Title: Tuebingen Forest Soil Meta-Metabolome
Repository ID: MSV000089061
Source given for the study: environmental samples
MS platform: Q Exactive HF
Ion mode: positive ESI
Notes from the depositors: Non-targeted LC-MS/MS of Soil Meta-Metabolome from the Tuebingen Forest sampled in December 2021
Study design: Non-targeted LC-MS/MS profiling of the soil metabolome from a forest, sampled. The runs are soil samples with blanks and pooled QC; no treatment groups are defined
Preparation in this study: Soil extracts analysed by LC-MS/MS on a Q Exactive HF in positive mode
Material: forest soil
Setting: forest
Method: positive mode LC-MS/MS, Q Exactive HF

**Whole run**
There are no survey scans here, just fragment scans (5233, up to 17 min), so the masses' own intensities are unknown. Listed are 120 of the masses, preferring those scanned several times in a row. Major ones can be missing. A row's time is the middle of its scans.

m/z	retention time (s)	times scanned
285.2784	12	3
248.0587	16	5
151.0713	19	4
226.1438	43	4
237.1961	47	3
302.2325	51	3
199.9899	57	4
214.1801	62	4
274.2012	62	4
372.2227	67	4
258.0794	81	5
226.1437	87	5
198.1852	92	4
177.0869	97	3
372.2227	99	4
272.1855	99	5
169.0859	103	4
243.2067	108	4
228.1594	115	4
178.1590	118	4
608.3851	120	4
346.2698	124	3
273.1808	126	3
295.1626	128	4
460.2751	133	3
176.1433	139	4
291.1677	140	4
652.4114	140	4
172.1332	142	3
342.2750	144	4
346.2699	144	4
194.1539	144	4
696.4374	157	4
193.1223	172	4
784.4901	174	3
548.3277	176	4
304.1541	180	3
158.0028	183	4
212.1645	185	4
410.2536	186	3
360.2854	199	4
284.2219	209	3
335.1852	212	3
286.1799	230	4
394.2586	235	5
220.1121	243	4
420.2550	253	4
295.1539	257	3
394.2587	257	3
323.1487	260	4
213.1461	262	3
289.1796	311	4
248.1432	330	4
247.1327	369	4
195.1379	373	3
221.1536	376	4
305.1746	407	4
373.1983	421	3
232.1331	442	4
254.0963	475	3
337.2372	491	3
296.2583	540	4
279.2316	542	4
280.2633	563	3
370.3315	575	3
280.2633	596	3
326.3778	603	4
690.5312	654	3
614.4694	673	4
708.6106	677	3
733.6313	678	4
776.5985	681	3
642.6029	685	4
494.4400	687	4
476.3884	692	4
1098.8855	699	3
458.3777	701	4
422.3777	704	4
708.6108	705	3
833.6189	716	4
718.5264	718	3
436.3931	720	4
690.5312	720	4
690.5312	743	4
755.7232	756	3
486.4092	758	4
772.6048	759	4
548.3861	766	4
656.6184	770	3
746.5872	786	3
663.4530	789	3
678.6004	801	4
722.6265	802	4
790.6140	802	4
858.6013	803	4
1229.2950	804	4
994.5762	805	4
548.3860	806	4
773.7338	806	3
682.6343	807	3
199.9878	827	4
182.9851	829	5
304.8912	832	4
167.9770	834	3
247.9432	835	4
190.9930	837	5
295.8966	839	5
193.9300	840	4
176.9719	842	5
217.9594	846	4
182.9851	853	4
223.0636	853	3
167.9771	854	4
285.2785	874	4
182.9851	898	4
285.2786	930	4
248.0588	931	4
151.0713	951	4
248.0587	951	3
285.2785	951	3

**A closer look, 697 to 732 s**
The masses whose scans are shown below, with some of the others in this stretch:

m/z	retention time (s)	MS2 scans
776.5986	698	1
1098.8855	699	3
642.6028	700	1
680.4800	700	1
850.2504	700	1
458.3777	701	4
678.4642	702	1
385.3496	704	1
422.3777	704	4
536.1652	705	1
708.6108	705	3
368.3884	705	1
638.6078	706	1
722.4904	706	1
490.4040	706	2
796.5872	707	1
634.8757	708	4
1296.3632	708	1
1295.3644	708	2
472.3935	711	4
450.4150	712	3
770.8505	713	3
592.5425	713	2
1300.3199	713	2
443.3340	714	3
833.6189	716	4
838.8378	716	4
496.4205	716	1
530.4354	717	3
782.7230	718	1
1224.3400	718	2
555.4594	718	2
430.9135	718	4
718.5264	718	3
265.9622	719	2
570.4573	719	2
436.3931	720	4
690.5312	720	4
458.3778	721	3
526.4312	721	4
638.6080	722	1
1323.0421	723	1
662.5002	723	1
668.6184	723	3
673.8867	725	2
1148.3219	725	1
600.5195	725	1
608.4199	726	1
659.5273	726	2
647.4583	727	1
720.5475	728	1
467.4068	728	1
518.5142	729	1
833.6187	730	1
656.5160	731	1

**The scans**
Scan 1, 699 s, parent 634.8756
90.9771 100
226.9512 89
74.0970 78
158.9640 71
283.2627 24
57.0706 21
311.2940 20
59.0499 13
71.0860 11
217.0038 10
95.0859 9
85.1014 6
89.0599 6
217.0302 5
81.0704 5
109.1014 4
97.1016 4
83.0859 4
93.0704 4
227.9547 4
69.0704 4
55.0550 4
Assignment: Reads as salt cluster ion. This scan alone may not settle the call.

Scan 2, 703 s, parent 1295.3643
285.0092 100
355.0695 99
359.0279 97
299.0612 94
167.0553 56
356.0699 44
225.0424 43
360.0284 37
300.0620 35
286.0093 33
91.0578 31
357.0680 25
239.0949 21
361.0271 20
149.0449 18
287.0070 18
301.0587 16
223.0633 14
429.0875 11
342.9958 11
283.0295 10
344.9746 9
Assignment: Reads as siloxane background ion.

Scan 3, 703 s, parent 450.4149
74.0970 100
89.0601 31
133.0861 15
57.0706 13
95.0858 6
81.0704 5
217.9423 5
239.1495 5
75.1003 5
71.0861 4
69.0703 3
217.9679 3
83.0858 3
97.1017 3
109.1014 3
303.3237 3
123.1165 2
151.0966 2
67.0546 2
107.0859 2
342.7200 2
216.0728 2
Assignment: Best ion formula, uncertain: C25H56NO5+.
Peak formulas, by exact mass: 95.0858 C7H11+ | 81.0704 C6H9+ | 57.0706 C4H9+

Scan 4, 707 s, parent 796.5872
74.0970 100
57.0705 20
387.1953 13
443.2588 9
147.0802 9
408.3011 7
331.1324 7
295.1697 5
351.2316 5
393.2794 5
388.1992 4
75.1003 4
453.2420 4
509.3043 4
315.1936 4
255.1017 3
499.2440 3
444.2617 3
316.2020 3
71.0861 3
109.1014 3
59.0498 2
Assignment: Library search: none. No formula scored well. Low-mass fragments fit 147.0802 C10H11O+, 74.0970 C4H12N+.

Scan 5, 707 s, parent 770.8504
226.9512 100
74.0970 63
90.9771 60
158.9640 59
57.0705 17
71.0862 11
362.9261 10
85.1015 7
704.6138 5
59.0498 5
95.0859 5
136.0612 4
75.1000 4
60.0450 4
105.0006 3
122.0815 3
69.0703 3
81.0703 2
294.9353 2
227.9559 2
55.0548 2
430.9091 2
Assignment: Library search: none. No formula scored well. Low-mass fragments fit 85.1015 C6H13+, 74.0970 C4H12N+.

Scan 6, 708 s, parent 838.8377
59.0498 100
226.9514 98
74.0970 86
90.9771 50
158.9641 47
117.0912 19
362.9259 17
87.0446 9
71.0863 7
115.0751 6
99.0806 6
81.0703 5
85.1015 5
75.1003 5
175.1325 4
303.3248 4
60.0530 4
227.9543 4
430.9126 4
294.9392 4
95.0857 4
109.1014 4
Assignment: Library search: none. No formula scored well. Low-mass fragments fit 117.0912 C6H13O2+, 115.0751 C6H11O2+, 99.0806 C6H11O+, 87.0446 C4H7O2+, 74.0970 C4H12N+.

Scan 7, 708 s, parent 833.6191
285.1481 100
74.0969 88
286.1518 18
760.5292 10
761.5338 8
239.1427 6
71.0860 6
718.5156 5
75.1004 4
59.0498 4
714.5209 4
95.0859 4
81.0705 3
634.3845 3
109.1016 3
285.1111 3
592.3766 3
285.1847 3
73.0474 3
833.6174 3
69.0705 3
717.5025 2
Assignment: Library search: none. No formula scored well. Low-mass fragments fit 74.0969 C4H12N+, 71.0860 C5H11+.

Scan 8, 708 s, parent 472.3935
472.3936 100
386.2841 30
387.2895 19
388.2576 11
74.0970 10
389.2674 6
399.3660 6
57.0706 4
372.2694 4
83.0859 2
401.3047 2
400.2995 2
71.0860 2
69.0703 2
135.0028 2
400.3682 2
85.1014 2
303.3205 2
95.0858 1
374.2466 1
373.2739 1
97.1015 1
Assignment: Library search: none. No formula scored well. Low-mass fragments fit 85.1014 C6H13+, 83.0859 C6H11+, 74.0970 C4H12N+, 71.0860 C5H11+, 69.0703 C5H9+.

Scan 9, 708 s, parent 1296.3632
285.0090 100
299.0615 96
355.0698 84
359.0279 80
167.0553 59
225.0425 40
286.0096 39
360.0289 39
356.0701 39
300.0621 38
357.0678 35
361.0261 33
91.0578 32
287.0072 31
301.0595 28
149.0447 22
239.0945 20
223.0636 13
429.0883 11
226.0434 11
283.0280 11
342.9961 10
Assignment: Reads as siloxane background ion.

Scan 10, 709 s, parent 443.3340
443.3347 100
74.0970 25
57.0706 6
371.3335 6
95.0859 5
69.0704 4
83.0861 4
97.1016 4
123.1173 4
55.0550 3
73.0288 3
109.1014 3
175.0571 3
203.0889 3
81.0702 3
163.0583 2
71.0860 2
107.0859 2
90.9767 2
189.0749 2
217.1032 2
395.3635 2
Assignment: Likely formula C23H48O6 ([M+Na]+, ion C23H48NaO6+). Class: Organooxygen compounds. Another ion of the same compound would help confirm this.
Peak formulas, by exact mass: 443.3347 C23H48NaO6+ (precursor) | 203.0889 C7H16NaO5+ | 175.0571 C5H12NaO5+ | 123.1173 C9H15+ | 109.1014 C8H13+ | 107.0859 C8H11+ | 97.1016 C7H13+ | 95.0859 C7H11+ | 83.0861 C6H11+ | 81.0702 C6H9+ | 73.0288 C3H5O2+ | 71.0860 C5H11+ | 69.0704 C5H9+ | 57.0706 C4H9+ | 55.0550 C4H7+

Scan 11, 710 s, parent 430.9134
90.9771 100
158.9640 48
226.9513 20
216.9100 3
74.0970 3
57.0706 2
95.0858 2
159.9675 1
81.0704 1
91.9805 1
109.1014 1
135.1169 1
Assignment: Reads as salt cluster ion.

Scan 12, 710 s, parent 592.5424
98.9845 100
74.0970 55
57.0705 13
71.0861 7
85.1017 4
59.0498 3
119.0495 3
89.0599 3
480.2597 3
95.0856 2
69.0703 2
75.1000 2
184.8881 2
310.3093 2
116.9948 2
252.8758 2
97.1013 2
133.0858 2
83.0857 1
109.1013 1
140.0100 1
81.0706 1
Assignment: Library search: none. No formula scored well. Low-mass fragments fit 74.0970 C4H12N+, 71.0861 C5H11+.

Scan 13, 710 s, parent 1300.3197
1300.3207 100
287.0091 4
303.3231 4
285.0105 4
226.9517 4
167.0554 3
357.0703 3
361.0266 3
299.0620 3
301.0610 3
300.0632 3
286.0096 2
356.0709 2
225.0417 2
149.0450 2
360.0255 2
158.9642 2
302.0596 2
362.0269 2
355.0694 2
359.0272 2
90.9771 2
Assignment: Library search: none. No formula scored well. Low-mass fragments fit 149.0450 C5H9O5+.

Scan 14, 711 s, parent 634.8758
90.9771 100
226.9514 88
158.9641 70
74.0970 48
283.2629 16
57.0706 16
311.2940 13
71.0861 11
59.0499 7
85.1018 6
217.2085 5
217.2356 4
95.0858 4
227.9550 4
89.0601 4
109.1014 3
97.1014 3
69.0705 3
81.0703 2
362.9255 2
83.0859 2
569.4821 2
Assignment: Reads as salt cluster ion. This scan alone may not settle the call.

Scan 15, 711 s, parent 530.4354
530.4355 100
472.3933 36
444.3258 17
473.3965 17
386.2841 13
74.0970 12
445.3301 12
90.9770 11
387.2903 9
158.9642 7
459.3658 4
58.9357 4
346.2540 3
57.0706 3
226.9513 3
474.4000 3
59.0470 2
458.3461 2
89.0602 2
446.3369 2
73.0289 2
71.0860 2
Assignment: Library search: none. No formula scored well. Low-mass fragments fit 89.0602 C4H9O2+, 74.0970 C4H12N+.

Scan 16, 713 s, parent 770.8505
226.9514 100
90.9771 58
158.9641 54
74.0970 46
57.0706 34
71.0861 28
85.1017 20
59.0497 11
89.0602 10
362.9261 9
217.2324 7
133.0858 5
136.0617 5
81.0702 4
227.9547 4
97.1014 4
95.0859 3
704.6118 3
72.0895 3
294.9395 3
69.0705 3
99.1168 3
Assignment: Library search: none. No formula scored well. Low-mass fragments fit 89.0602 C4H9O2+, 85.1017 C6H13+, 74.0970 C4H12N+, 71.0861 C5H11+.

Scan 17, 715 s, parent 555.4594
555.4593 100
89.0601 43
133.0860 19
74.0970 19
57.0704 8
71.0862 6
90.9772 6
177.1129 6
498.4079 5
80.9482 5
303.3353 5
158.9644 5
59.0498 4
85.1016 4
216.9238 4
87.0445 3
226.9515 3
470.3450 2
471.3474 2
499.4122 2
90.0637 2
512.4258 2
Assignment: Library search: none. No formula scored well. Low-mass fragments fit 89.0601 C4H9O2+, 87.0445 C4H7O2+, 85.1016 C6H13+, 74.0970 C4H12N+, 57.0704 C4H9+.

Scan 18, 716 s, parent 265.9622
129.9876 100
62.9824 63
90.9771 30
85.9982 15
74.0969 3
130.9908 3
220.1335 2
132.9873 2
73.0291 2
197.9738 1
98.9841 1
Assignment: Reads as inorganic or metal-containing ion.

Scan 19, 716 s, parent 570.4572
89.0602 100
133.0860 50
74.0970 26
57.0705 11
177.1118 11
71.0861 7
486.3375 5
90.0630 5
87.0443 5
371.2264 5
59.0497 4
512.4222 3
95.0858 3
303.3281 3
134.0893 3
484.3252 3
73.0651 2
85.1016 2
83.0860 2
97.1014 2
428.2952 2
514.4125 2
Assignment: Best ion formula, uncertain: C29H64NO9+. Class: Organooxygen compounds.
Peak formulas, by exact mass: 177.1118 C8H17O4+ | 89.0602 C4H9O2+ | 87.0443 C4H7O2+ | 71.0861 C5H11+ | 59.0497 C3H7O+ | 57.0705 C4H9+

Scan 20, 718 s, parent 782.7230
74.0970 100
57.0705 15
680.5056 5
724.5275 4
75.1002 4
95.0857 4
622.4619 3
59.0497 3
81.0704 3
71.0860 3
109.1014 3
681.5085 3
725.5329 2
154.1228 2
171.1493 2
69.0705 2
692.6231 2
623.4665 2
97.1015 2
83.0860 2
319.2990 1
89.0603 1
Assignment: Ion formula C48H96NO6+; adduct and structure open. Class: Glycerolipids.
Peak formulas, by exact mass: 57.0705 C4H9+

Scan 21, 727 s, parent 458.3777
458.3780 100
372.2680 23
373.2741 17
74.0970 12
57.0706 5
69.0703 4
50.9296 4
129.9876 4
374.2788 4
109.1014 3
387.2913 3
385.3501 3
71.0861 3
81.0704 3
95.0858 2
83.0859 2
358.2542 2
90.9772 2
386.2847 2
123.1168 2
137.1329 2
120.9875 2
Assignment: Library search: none. No formula scored well. Low-mass fragments fit 137.1329 C10H17+, 123.1168 C9H15+, 109.1014 C8H13+, 95.0858 C7H11+, 83.0859 C6H11+, 81.0704 C6H9+, 71.0861 C5H11+, 69.0703 C5H9+.

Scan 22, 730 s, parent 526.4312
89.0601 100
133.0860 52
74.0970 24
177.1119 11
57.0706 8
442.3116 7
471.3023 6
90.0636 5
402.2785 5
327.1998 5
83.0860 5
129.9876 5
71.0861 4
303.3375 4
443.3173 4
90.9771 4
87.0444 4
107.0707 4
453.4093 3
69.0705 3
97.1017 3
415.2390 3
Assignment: Best ion formula, uncertain: C27H60NO8+. Class: Organooxygen compounds.
Peak formulas, by exact mass: 87.0444 C4H7O2+ | 83.0860 C6H11+ | 71.0861 C5H11+ | 57.0706 C4H9+

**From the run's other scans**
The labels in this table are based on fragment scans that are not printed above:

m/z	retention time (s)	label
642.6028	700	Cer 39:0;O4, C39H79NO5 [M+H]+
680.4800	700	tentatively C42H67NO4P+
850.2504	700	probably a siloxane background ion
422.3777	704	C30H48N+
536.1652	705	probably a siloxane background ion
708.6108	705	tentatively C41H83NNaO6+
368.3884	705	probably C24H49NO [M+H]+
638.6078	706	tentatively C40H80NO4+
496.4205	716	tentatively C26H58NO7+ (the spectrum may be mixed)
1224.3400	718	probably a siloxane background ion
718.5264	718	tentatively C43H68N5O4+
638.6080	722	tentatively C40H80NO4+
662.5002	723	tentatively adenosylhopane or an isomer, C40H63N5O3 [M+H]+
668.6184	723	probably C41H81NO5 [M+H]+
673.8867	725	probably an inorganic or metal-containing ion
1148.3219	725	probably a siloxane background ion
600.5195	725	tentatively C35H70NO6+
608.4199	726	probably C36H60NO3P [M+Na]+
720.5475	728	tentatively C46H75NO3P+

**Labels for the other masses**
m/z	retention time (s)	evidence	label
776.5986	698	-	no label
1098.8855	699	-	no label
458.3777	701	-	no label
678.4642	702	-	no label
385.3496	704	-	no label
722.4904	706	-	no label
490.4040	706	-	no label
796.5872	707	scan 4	no label
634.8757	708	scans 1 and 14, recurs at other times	probably a salt cluster ion (perhaps background, or a peak's tail)
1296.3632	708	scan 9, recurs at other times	probably a siloxane background ion (perhaps background, or a peak's tail)
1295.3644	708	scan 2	probably a siloxane background ion
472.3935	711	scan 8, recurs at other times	no label (perhaps background, or a peak's tail)
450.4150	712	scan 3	tentatively C25H56NO5+
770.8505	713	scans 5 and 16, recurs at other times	no label (perhaps background, or a peak's tail)
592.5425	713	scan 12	no label
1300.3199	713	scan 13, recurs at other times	no label (perhaps background, or a peak's tail)
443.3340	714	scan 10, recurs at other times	probably C23H48O6 [M+Na]+ (perhaps background, or a peak's tail)
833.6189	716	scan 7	no label
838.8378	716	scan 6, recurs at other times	no label (perhaps background, or a peak's tail)
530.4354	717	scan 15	no label
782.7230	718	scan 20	C48H96NO6+
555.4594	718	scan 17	no label
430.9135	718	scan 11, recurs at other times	probably a salt cluster ion (perhaps background, or a peak's tail)
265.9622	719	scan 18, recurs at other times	probably an inorganic or metal-containing ion (perhaps background, or a peak's tail)
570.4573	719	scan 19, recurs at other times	tentatively C29H64NO9+ (perhaps background, or a peak's tail)
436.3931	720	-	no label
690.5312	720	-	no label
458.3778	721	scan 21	no label
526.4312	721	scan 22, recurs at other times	tentatively C27H60NO8+ (perhaps background, or a peak's tail)
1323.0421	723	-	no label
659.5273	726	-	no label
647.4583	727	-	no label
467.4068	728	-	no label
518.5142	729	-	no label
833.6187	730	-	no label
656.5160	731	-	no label